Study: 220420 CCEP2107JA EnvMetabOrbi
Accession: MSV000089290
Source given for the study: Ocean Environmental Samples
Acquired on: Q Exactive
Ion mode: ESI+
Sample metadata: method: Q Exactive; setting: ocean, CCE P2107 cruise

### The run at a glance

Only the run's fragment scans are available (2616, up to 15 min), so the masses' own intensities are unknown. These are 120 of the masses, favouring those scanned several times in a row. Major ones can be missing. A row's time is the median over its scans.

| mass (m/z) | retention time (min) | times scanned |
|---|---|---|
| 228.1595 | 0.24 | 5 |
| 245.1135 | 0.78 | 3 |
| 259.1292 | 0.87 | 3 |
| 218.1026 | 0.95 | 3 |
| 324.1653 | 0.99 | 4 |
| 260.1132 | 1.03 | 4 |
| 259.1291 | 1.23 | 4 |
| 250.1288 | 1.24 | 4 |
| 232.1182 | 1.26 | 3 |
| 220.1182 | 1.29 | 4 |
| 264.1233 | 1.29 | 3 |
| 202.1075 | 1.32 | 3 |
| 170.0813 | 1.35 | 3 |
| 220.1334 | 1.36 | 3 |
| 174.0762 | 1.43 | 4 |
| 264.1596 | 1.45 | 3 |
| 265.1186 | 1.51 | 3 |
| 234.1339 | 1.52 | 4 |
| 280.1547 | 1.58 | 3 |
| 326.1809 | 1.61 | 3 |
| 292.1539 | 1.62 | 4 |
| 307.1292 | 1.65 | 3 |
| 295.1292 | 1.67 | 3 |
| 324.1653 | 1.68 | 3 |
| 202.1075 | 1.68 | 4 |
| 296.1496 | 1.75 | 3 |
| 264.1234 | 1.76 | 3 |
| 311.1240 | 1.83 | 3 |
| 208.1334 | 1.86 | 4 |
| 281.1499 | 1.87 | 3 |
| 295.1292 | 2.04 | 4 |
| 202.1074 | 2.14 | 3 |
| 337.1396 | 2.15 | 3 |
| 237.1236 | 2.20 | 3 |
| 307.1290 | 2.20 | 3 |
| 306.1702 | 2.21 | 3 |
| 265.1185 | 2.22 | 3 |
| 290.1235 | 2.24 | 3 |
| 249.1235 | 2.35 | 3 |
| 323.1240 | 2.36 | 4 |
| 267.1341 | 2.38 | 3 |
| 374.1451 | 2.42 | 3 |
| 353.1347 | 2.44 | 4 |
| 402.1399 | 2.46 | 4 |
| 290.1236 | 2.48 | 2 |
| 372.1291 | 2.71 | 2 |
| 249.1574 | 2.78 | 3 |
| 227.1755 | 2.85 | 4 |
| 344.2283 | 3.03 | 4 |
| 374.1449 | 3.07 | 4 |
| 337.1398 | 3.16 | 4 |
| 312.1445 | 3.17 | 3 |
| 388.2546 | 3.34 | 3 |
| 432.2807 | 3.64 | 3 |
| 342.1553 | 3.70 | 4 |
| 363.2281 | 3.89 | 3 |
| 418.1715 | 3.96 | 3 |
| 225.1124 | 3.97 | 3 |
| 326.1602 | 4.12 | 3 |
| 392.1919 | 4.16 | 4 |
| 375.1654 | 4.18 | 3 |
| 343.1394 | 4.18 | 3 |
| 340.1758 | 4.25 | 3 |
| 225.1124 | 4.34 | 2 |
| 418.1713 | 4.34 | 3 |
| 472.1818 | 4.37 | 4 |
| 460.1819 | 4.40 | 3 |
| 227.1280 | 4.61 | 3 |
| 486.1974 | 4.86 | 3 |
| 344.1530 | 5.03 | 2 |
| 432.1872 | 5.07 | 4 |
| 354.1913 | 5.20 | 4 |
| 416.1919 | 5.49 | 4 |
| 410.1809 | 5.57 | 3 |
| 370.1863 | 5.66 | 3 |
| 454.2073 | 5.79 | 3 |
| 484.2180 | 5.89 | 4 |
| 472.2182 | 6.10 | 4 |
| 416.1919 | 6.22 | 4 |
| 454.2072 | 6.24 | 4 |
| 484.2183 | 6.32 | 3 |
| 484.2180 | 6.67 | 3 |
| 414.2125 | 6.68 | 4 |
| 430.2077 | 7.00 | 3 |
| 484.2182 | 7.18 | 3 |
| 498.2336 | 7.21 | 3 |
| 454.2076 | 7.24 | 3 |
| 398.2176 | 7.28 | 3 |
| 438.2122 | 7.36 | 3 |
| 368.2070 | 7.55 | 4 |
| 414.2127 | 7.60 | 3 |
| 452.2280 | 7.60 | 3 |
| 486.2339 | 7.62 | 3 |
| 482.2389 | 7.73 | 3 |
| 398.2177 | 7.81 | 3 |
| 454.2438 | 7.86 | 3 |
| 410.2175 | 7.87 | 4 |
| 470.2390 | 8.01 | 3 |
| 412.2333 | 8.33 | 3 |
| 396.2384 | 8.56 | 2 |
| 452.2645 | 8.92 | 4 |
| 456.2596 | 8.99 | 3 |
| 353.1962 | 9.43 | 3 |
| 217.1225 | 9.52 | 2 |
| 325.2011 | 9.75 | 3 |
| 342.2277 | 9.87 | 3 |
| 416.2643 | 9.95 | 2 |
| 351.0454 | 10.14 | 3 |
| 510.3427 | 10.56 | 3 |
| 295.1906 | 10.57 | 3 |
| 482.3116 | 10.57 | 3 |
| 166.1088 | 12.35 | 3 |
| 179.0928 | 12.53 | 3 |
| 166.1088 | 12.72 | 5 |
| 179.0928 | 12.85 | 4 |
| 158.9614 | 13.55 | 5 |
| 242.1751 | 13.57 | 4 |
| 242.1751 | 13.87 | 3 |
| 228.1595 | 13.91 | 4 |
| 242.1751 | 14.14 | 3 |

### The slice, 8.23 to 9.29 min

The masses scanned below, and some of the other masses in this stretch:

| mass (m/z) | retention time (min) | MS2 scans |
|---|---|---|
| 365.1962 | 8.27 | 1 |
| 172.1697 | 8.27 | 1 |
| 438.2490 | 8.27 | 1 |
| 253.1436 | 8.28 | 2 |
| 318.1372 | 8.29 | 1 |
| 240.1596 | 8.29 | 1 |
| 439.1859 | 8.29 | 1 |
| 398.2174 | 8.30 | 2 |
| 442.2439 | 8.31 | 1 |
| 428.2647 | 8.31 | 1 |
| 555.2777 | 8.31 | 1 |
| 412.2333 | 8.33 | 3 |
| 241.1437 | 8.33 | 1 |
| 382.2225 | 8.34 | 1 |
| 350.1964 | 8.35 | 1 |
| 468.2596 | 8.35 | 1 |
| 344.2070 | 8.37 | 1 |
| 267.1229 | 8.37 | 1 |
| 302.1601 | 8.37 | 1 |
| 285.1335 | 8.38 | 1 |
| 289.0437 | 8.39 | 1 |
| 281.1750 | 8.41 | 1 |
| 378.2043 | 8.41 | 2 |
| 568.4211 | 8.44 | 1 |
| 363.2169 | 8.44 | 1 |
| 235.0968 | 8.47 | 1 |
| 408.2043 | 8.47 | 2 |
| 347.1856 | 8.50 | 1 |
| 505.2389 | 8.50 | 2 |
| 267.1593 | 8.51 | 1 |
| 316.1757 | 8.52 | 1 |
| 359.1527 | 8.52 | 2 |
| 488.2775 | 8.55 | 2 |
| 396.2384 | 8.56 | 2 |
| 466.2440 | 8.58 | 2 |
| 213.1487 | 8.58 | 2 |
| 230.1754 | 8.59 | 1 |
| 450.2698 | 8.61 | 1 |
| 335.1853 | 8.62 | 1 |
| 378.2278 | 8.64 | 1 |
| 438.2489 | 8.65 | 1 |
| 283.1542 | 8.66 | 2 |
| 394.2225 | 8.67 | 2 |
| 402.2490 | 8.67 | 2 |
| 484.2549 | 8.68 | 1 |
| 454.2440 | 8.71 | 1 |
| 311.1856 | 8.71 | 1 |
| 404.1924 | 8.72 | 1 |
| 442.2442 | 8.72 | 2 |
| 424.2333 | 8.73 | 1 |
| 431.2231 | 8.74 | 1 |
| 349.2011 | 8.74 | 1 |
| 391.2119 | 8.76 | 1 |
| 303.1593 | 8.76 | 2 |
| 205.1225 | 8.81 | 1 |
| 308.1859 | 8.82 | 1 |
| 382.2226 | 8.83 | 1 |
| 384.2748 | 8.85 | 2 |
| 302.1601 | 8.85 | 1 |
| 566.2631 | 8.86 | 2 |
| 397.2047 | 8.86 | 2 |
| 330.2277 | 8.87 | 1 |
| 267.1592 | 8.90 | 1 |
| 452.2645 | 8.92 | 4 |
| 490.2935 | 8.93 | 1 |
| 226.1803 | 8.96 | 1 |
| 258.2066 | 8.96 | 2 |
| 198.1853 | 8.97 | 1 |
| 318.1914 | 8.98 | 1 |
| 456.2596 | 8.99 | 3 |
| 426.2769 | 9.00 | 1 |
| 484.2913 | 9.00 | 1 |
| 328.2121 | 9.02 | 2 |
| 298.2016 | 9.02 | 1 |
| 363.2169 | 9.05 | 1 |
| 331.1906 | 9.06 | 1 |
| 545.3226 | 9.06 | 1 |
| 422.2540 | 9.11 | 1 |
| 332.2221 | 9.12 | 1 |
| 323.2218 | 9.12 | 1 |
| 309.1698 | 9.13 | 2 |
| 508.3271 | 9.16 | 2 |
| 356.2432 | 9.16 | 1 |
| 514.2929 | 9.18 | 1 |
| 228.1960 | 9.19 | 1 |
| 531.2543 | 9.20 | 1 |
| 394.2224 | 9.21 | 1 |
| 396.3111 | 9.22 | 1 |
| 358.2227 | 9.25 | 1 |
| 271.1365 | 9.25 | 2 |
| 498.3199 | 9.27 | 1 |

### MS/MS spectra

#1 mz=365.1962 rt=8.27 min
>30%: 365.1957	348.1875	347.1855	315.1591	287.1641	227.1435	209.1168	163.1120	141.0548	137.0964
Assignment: Likely formula C20H28O6 ([M+H]+, ion C20H29O6+).
Assigned peaks: m/z 137.0964 C9H13O+; m/z 141.0548 C7H9O3+; m/z 163.1120 C11H15O+; m/z 209.1168 C12H17O3+; m/z 227.1435 C16H19O+; m/z 287.1641 C18H23O3+ (loss of C2H6O3); m/z 315.1591 C19H23O4+; m/z 347.1855 C20H27O5+ (loss of H2O); m/z 365.1957 C20H29O6+ (precursor)

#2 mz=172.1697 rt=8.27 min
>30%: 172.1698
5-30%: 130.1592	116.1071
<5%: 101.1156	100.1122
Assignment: Likely formula C10H21NO ([M+H]+, ion C10H22NO+).
Candidates for C10H21NO [M+H]+, with the chance of each: N,N-Dibutylacetamide, CCCCN(CCCC)C(C)=O: 0.26; none of these: 0.74
Assigned peaks: m/z 100.1122 C6H14N+ (loss of C4H8O); m/z 116.1071 C6H14NO+ (loss of C4H8); m/z 130.1592 C8H20N+ (loss of C2H2O); m/z 172.1698 C10H22NO+ (precursor)

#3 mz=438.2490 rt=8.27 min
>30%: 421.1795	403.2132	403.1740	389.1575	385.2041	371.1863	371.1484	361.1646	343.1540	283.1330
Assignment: Likely formula C23H32O7 ([M+NH4]+, ion C23H36NO7+).
Assigned peaks: m/z 343.1540 C20H23O5+; m/z 361.1646 C20H25O6+; m/z 371.1863 C22H27O5+

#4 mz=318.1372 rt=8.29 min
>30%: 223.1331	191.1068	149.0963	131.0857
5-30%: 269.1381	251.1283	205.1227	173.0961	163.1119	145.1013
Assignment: Ion formula probably C14H24NO5S+.
Assigned peaks: m/z 131.0857 C10H11+; m/z 145.1013 C11H13+; m/z 149.0963 C10H13O+; m/z 163.1119 C11H15O+; m/z 173.0961 C12H13O+; m/z 191.1068 C12H15O2+; m/z 205.1227 C13H17O2+; m/z 223.1331 C13H19O3+ (loss of CH5NO2S); m/z 251.1283 C14H19O4+; m/z 269.1381 C14H21O5+ (loss of H3NS)

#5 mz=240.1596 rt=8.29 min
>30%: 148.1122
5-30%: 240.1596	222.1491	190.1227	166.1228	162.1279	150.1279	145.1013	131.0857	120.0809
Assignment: Likely formula C13H21NO3 ([M+H]+, ion C13H22NO3+).
Candidates for C13H21NO3 [M+H]+, with the chance of each: CCC=CCC1C(=NO)CCC1CC(=O)OC: 0.21; COC(=O)CCC1(C)C2CCC1(C)C(=NO)C2: 0.05; none of these: 0.74
Assigned peaks: m/z 120.0809 C8H10N+; m/z 131.0857 C10H11+; m/z 145.1013 C11H13+; m/z 148.1122 C10H14N+ (loss of C3H8O3); m/z 150.1279 C10H16N+ (loss of C3H6O3); m/z 162.1279 C11H16N+ (loss of C2H6O3); m/z 166.1228 C10H16NO+ (loss of C3H6O2); m/z 190.1227 C12H16NO+; m/z 222.1491 C13H20NO2+ (loss of H2O); m/z 240.1596 C13H22NO3+ (precursor)

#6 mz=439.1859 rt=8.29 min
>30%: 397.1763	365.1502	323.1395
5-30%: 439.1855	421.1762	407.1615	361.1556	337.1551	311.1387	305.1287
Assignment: Likely formula C24H26N2O6 ([M+H]+, ion C24H27N2O6+).
Assigned peaks: m/z 305.1287 C19H17N2O2+; m/z 311.1387 C18H19N2O3+; m/z 323.1395 C19H19N2O3+; m/z 337.1551 C20H21N2O3+; m/z 361.1556 C22H21N2O3+ (loss of C2H6O3); m/z 365.1502 C21H21N2O4+ (loss of C3H6O2); m/z 397.1763 C22H25N2O5+ (loss of C2H2O); m/z 407.1615 C23H23N2O5+ (loss of CH4O); m/z 421.1762 C24H25N2O5+ (loss of H2O); m/z 439.1855 C24H27N2O6+ (precursor)

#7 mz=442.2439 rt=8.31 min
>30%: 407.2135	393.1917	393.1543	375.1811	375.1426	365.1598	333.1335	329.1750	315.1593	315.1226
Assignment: Likely formula C22H32O8 ([M+NH4]+, ion C22H36NO8+).
Assigned peaks: m/z 315.1593 C19H23O4+; m/z 329.1750 C20H25O4+; m/z 365.1598 C19H25O7+; m/z 375.1811 C21H27O6+; m/z 393.1917 C21H29O7+

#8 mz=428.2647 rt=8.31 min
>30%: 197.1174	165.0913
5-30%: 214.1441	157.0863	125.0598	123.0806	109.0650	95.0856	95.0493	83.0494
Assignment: Likely formula C22H37NO7 ([M+H]+, ion C22H38NO7+).
Assigned peaks: m/z 83.0494 C5H7O+; m/z 95.0493 C6H7O+; m/z 95.0856 C7H11+; m/z 109.0650 C7H9O+; m/z 123.0806 C8H11O+; m/z 125.0598 C7H9O2+; m/z 157.0863 C8H13O3+; m/z 165.0913 C10H13O2+; m/z 197.1174 C11H17O3+; m/z 214.1441 C11H20NO3+

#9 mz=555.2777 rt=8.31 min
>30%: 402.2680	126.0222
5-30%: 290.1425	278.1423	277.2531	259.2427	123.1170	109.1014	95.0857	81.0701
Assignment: Likely formula C24H46N2O8S2 ([M+H]+, ion C24H47N2O8S2+).
Assigned peaks: m/z 81.0701 C6H9+; m/z 95.0857 C7H11+; m/z 109.1014 C8H13+; m/z 123.1170 C9H15+; m/z 126.0222 C2H8NO3S+; m/z 259.2427 C19H31+; m/z 277.2531 C19H33O+; m/z 278.1423 C12H24NO4S+; m/z 290.1425 C13H24NO4S+; m/z 402.2680 C21H40NO4S+

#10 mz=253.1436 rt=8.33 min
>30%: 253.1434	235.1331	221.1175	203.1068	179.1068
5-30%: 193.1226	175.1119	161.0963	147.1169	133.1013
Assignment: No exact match. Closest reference: Methyl jasmonate, CCC=CCC1C(=O)CCC1CC(=O)OC ([M+H]+ 225.1485), shifted by +27.9949 (+CO). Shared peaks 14, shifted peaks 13. That gives C14H20O4 ([M+H]+). Treat the relationship as a lead only.
Assigned peaks: m/z 147.1169 C11H15+; m/z 161.0963 C11H13O+ (loss of C3H8O3); m/z 175.1119 C12H15O+ (loss of C2H6O3); m/z 179.1068 C11H15O2+ (loss of C3H6O2); m/z 193.1226 C12H17O2+ (loss of C2H4O2); m/z 203.1068 C13H15O2+; m/z 221.1175 C13H17O3+ (loss of CH4O); m/z 235.1331 C14H19O3+ (loss of H2O); m/z 253.1434 C14H21O4+ (precursor)

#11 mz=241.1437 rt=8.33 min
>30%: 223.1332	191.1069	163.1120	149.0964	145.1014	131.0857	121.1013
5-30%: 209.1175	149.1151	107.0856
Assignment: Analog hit: 12-hydroxyjasmonic acid | O=C(O)CC1CCC(=O)C1CC=CCCO | [M+H]+ | delta +14.0157 | +CH2. (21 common, 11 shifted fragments) Likely C13H20O4, observed as [M+H]+. Suggests one more CH2 (methylated form or homolog). The link is tentative.
Assigned peaks: m/z 107.0856 C8H11+; m/z 121.1013 C9H13+; m/z 131.0857 C10H11+; m/z 145.1014 C11H13+; m/z 149.0964 C10H13O+ (loss of C3H8O3); m/z 163.1120 C11H15O+ (loss of C2H6O3); m/z 191.1069 C12H15O2+; m/z 209.1175 C12H17O3+ (loss of CH4O); m/z 223.1332 C13H19O3+ (loss of H2O)

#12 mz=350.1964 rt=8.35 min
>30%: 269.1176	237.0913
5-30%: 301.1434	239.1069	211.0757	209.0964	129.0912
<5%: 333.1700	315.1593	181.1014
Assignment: Likely formula C19H24O5 ([M+NH4]+, ion C19H28NO5+).
Assigned peaks: m/z 129.0912 C7H13O2+; m/z 181.1014 C14H13+; m/z 237.0913 C16H13O2+; m/z 239.1069 C16H15O2+; m/z 269.1176 C17H17O3+; m/z 301.1434 C18H21O4+

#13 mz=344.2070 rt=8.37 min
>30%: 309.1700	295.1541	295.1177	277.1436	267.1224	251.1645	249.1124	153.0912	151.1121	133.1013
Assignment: Ion formula probably C17H30NO6+.
Assigned peaks: m/z 151.1121 C10H15O+; m/z 153.0912 C9H13O2+; m/z 249.1124 C14H17O4+; m/z 251.1645 C15H23O3+ (loss of C2H7NO3); m/z 267.1224 C14H19O5+; m/z 277.1436 C16H21O4+; m/z 295.1541 C16H23O5+; m/z 309.1700 C17H25O5+ (loss of H2O + NH3)

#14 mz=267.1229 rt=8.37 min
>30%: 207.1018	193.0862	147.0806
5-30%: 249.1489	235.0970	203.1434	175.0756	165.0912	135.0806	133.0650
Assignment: Ion formula C14H19O5+; adduct and structure open.
Assigned peaks: m/z 133.0650 C9H9O+; m/z 135.0806 C9H11O+; m/z 147.0806 C10H11O+; m/z 165.0912 C10H13O2+; m/z 175.0756 C11H11O2+ (loss of C3H8O3); m/z 193.0862 C11H13O3+ (loss of C3H6O2); m/z 207.1018 C12H15O3+ (loss of C2H4O2); m/z 235.0970 C13H15O4+ (loss of CH4O)

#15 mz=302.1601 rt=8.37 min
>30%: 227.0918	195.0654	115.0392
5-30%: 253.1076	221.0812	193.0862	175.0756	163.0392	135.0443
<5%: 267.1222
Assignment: Likely formula C14H20O6 ([M+NH4]+, ion C14H24NO6+). Much of the strong signal is not assigned to this ion.

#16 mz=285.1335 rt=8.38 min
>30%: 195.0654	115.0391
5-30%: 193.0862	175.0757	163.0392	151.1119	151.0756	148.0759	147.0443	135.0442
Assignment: Appears at about the same time as scan 15, and together they fit one molecule, C14H20O6, as [M+NH4]+ there and [M+H]+ here. So this ion is probably C14H21O6+.
Assigned peaks: m/z 115.0391 C5H7O3+; m/z 135.0442 C8H7O2+; m/z 147.0443 C9H7O2+; m/z 151.0756 C9H11O2+; m/z 151.1119 C10H15O+; m/z 175.0757 C11H11O2+; m/z 193.0862 C11H13O3+ (loss of C3H8O3); m/z 195.0654 C10H11O4+ (loss of C4H10O2)

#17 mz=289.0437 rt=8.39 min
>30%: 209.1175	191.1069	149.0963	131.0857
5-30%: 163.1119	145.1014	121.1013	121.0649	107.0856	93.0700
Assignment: Likely formula C12H17BrO3 ([M+H]+, ion C12H18BrO3+).
Assigned peaks: m/z 93.0700 C7H9+; m/z 107.0856 C8H11+; m/z 121.0649 C8H9O+; m/z 121.1013 C9H13+; m/z 131.0857 C10H11+; m/z 145.1014 C11H13+; m/z 149.0963 C10H13O+; m/z 163.1119 C11H15O+; m/z 191.1069 C12H15O2+; m/z 209.1175 C12H17O3+ (loss of HBr)

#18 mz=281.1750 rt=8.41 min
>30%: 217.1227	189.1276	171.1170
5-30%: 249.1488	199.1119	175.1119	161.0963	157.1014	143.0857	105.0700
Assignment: Ion formula C16H25O4+; adduct and structure open.
Assigned peaks: m/z 105.0700 C8H9+; m/z 143.0857 C11H11+; m/z 161.0963 C11H13O+; m/z 171.1170 C13H15+; m/z 175.1119 C12H15O+; m/z 189.1276 C13H17O+ (loss of C3H8O3); m/z 199.1119 C14H15O+; m/z 217.1227 C14H17O2+; m/z 249.1488 C15H21O3+ (loss of CH4O)

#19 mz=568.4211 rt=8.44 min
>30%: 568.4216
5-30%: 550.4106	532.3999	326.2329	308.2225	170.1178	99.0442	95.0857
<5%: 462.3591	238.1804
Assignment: Ion formula C32H58NO7+; adduct and structure open.
Assigned peaks: m/z 95.0857 C7H11+; m/z 99.0442 C5H7O2+; m/z 170.1178 C9H16NO2+; m/z 238.1804 C14H24NO2+; m/z 308.2225 C18H30NO3+; m/z 326.2329 C18H32NO4+; m/z 462.3591 C28H48NO4+; m/z 532.3999 C32H54NO5+ (loss of 2 H2O); m/z 550.4106 C32H56NO6+ (loss of H2O); m/z 568.4216 C32H58NO7+ (precursor)

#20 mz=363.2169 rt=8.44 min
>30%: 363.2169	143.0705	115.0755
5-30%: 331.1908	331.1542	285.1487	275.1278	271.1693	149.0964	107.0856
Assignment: Ion formula C21H31O5+; adduct and structure open.
Assigned peaks: m/z 107.0856 C8H11+; m/z 115.0755 C6H11O2+; m/z 143.0705 C7H11O3+; m/z 149.0964 C10H13O+; m/z 271.1693 C18H23O2+ (loss of C3H8O3); m/z 275.1278 C16H19O4+ (loss of C5H12O); m/z 285.1487 C18H21O3+; m/z 331.1908 C20H27O4+ (loss of CH4O); m/z 363.2169 C21H31O5+ (precursor)

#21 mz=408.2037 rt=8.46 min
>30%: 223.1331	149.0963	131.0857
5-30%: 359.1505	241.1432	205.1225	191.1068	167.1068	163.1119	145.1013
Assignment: Formula candidates: C16H35NNaO7S+, score 0.69. If right, neutral C16H35NO7S, [M+Na]+. Under C16H35NNaO7S+: fragment formulas: 241.1432 C13H21O4+, 223.1331 C13H19O3+, 205.1225 C13H17O2+, 191.1068 C12H15O2+, 167.1068 C10H15O2+, 163.1119 C11H15O+, 149.0963 C10H13O+, 145.1013 C11H13+, 131.0857 C10H11+.

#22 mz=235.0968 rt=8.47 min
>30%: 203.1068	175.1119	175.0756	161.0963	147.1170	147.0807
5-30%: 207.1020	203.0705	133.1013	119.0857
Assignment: Ion formula C13H15O4+; adduct and structure open.
Assigned peaks: m/z 119.0857 C9H11+; m/z 147.0807 C10H11O+ (loss of C3H4O3); m/z 147.1170 C11H15+ (loss of C2O4); m/z 161.0963 C11H13O+ (loss of C2H2O3); m/z 175.0756 C11H11O2+ (loss of C2H4O2); m/z 203.0705 C12H11O3+ (loss of CH4O); m/z 207.1020 C12H15O3+ (loss of CO)

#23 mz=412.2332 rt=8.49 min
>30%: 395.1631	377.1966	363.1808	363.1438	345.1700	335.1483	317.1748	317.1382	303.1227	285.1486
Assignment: Likely formula C21H30O7 ([M+NH4]+, ion C21H34NO7+).
Assigned peaks: m/z 285.1486 C18H21O3+; m/z 317.1382 C18H21O5+; m/z 317.1748 C19H25O4+; m/z 335.1483 C18H23O6+; m/z 345.1700 C20H25O5+; m/z 363.1808 C20H27O6+; m/z 377.1966 C21H29O6+ (loss of H2O + NH3)

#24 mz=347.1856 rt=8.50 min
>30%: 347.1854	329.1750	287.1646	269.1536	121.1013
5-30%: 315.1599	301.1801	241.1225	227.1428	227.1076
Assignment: Ion formula C20H27O5+; adduct and structure open.
Assigned peaks: m/z 121.1013 C9H13+; m/z 227.1076 C15H15O2+; m/z 227.1428 C16H19O+; m/z 241.1225 C16H17O2+; m/z 269.1536 C18H21O2+ (loss of C2H6O3); m/z 287.1646 C18H23O3+ (loss of C2H4O2); m/z 301.1801 C19H25O3+ (loss of CH2O2); m/z 315.1599 C19H23O4+ (loss of CH4O); m/z 329.1750 C20H25O4+ (loss of H2O); m/z 347.1854 C20H27O5+ (precursor)

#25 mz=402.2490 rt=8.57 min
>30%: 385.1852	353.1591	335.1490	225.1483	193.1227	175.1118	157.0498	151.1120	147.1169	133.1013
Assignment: Ion formula probably C20H36NO7+.
Assigned peaks: m/z 147.1169 C11H15+; m/z 151.1120 C10H15O+; m/z 157.0498 C7H9O4+; m/z 175.1118 C12H15O+; m/z 193.1227 C12H17O2+; m/z 225.1483 C13H21O3+

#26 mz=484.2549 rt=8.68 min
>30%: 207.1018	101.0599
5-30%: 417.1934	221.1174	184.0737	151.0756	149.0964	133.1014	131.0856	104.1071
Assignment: Ion formula probably C24H38NO9+. A better scan would help confirm this.
Assigned peaks: m/z 101.0599 C5H9O2+; m/z 131.0856 C10H11+; m/z 149.0964 C10H13O+; m/z 151.0756 C9H11O2+; m/z 207.1018 C12H15O3+; m/z 221.1174 C13H17O3+

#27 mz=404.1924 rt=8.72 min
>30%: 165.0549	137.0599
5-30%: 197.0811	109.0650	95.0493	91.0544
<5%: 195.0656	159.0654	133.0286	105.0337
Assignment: Ion formula probably C18H30NO9+.
Assigned peaks: m/z 91.0544 C7H7+; m/z 95.0493 C6H7O+; m/z 109.0650 C7H9O+; m/z 133.0286 C8H5O2+; m/z 137.0599 C8H9O2+; m/z 165.0549 C9H9O3+; m/z 197.0811 C10H13O4+

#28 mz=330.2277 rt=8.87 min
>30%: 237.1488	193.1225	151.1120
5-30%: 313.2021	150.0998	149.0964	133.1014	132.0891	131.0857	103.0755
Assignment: [M+NH4]+ of C17H28O5; a weak lead is CCC=CCC1C(=O)CCC1CC(=O)OCCOCCOC or something close to it.
Candidates for C17H28O5 [M+NH4]+, with the chance of each: CCC=CCC1C(=O)CCC1CC(=O)OCCOCCOC: 0.37; none of these: 0.63
Assigned peaks: m/z 103.0755 C5H11O2+; m/z 131.0857 C10H11+; m/z 149.0964 C10H13O+; m/z 151.1120 C10H15O+; m/z 237.1488 C14H21O3+; m/z 313.2021 C17H29O5+ (loss of NH3)

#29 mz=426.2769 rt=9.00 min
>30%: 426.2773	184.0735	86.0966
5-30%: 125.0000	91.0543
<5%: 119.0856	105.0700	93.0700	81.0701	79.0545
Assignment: Ion formula probably C23H41NO4P+.
Assigned peaks: m/z 79.0545 C6H7+; m/z 86.0966 C5H12N+; m/z 91.0543 C7H7+; m/z 93.0700 C7H9+; m/z 125.0000 C2H6O4P+; m/z 184.0735 C5H15NO4P+; m/z 426.2773 C23H41NO4P+ (precursor)

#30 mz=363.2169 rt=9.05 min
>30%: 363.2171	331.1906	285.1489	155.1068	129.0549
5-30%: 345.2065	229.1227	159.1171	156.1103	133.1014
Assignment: Ion formula C21H31O5+; adduct and structure open. A better scan would help confirm this.
Assigned peaks: m/z 129.0549 C6H9O3+; m/z 155.1068 C9H15O2+; m/z 159.1171 C12H15+; m/z 229.1227 C15H17O2+; m/z 285.1489 C18H21O3+; m/z 331.1906 C20H27O4+ (loss of CH4O); m/z 345.2065 C21H29O4+ (loss of H2O); m/z 363.2171 C21H31O5+ (precursor)

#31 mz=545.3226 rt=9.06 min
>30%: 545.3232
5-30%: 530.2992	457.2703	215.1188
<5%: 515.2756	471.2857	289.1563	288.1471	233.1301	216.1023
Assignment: Ion formula probably C30H45N2O7+.
Assigned peaks: m/z 215.1188 C13H15N2O+; m/z 216.1023 C13H14NO2+; m/z 288.1471 C16H20N2O3+•; m/z 457.2703 C26H37N2O5+ (loss of C4H8O2); m/z 471.2857 C27H39N2O5+ (loss of C3H6O2); m/z 515.2756 C28H39N2O7+ (loss of C2H6); m/z 530.2992 C29H42N2O7+•; m/z 545.3232 C30H45N2O7+ (precursor)

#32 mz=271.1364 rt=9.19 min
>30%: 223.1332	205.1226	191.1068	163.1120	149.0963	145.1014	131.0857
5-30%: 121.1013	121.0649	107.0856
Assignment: Ion formula probably C14H23O3S+.
Assigned peaks: m/z 107.0856 C8H11+; m/z 121.0649 C8H9O+; m/z 121.1013 C9H13+; m/z 131.0857 C10H11+; m/z 145.1014 C11H13+; m/z 149.0963 C10H13O+; m/z 163.1120 C11H15O+; m/z 191.1068 C12H15O2+; m/z 205.1226 C13H17O2+; m/z 223.1332 C13H19O3+ (loss of CH4S)

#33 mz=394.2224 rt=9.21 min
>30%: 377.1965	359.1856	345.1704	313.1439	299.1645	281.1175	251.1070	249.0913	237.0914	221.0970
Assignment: Likely formula C21H28O6 ([M+NH4]+, ion C21H32NO6+).
Assigned peaks: m/z 281.1175 C18H17O3+; m/z 299.1645 C19H23O3+; m/z 313.1439 C19H21O4+; m/z 345.1704 C20H25O5+; m/z 359.1856 C21H27O5+ (loss of H2O + NH3); m/z 377.1965 C21H29O6+ (loss of NH3)

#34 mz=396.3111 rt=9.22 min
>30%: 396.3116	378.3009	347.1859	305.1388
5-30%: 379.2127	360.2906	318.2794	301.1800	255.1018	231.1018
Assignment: Ion formula C23H42NO4+; adduct and structure open. A better scan would help confirm this. Much of the strong signal is not assigned to this ion.

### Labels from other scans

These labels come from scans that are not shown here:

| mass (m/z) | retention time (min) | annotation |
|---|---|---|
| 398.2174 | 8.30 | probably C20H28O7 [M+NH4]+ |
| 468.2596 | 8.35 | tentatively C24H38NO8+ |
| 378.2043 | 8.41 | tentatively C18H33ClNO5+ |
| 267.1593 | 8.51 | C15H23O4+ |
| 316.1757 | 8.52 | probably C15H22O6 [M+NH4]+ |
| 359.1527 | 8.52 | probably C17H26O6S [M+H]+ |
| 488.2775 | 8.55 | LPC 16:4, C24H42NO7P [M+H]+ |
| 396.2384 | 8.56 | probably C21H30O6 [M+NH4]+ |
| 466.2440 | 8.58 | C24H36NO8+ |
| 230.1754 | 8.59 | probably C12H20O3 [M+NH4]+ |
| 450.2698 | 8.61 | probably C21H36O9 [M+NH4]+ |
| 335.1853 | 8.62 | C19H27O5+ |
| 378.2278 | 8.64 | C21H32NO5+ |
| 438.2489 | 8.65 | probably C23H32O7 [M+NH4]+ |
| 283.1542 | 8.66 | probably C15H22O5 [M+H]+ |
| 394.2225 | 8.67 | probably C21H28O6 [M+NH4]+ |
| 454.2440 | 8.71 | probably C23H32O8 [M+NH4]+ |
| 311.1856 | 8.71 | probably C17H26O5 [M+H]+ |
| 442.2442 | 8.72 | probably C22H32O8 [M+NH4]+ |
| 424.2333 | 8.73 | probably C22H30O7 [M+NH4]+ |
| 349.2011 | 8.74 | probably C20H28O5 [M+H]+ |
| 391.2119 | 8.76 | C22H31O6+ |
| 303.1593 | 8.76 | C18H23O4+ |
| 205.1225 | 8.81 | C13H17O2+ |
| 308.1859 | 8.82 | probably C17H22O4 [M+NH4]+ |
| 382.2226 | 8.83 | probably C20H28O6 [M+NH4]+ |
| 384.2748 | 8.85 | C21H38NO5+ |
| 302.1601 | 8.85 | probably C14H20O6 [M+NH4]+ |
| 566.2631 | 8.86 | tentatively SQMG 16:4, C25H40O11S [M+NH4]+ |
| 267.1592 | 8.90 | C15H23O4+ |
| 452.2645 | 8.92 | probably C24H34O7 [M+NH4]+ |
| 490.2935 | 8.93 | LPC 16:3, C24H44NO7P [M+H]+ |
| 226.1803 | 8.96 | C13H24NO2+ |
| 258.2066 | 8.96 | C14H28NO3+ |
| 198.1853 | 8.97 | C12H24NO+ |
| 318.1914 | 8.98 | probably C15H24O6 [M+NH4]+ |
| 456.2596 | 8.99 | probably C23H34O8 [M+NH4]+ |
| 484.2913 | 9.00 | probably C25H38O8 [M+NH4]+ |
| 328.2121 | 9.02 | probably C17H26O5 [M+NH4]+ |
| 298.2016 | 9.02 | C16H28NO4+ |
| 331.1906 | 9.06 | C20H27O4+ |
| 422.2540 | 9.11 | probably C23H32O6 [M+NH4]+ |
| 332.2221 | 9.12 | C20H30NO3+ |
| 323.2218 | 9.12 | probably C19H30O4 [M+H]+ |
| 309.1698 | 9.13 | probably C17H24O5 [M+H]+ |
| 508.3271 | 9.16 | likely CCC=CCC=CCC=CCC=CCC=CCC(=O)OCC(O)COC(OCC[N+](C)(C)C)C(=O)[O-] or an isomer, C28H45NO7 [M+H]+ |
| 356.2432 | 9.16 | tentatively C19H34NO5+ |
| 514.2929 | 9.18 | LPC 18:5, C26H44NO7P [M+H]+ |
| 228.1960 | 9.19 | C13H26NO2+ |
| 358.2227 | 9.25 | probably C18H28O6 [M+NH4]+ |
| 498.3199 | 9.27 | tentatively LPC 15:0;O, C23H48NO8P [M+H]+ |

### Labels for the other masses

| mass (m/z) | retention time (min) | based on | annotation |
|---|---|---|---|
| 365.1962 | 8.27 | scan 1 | probably C20H28O6 [M+H]+ |
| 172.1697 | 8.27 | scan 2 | probably C10H21NO [M+H]+ |
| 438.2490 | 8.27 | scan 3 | probably C23H32O7 [M+NH4]+ |
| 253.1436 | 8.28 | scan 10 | probably C14H20O4 [M+H]+ |
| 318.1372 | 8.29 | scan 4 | tentatively C14H24NO5S+ |
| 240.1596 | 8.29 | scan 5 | probably C13H21NO3 [M+H]+ |
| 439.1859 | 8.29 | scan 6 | probably C24H26N2O6 [M+H]+ |
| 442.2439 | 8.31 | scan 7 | probably C22H32O8 [M+NH4]+ |
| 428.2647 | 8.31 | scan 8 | probably C22H37NO7 [M+H]+ |
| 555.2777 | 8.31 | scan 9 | probably C24H46N2O8S2 [M+H]+ |
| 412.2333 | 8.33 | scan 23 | probably C21H30O7 [M+NH4]+ |
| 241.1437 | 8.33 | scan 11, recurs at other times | probably C13H20O4 [M+H]+ (perhaps background, or a peak's tail) |
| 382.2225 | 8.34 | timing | probably [M+NH4]+ of the molecule that gives 365.1962 (C20H28O6) |
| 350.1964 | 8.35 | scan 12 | probably C19H24O5 [M+NH4]+ |
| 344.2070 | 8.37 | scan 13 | tentatively C17H30NO6+ |
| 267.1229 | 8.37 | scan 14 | C14H19O5+ |
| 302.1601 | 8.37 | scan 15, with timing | probably [M+NH4]+ of the molecule that gives 285.1335 (C14H20O6) |
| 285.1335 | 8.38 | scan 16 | probably C14H20O6 [M+H]+ |
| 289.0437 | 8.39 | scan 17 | probably C12H17BrO3 [M+H]+ |
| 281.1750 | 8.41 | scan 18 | C16H25O4+ |
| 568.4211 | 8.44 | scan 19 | C32H58NO7+ |
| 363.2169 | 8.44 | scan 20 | C21H31O5+ |
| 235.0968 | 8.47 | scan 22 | C13H15O4+ |
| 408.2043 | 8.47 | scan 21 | not assigned |
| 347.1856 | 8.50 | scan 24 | C20H27O5+ |
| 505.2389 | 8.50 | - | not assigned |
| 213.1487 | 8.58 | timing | probably [M+H]+ of the molecule that gives 230.1754 (C12H20O3) |
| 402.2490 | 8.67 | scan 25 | tentatively C20H36NO7+ |
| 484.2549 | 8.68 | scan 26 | tentatively C24H38NO9+ |
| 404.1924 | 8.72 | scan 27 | tentatively C18H30NO9+ |
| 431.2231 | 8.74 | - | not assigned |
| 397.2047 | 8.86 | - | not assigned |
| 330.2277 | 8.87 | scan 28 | tentatively CCC=CCC1C(=O)CCC1CC(=O)OCCOCCOC or an isomer, C17H28O5 [M+NH4]+ |
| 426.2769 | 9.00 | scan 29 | tentatively C23H41NO4P+ |
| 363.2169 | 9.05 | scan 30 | probably C21H31O5+ |
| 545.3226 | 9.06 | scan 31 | tentatively C30H45N2O7+ |
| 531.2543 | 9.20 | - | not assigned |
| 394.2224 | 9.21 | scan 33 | probably C21H28O6 [M+NH4]+ |
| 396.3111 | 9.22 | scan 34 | probably C23H42NO4+ (the spectrum may be mixed) |
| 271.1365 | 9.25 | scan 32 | tentatively C14H23O3S+ |

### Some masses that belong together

- At 8.27 min, 2 masses probably come from one molecule, C20H28O6: 365.1962 [M+H]+ and 382.2225 [M+NH4]+.
- At 8.38 min, 2 masses probably come from one molecule, C14H20O6: 285.1335 [M+H]+ and 302.1601 [M+NH4]+.
- At 8.59 min, 2 masses probably come from one molecule, C12H20O3: 230.1754 [M+NH4]+ and 213.1487 [M+H]+.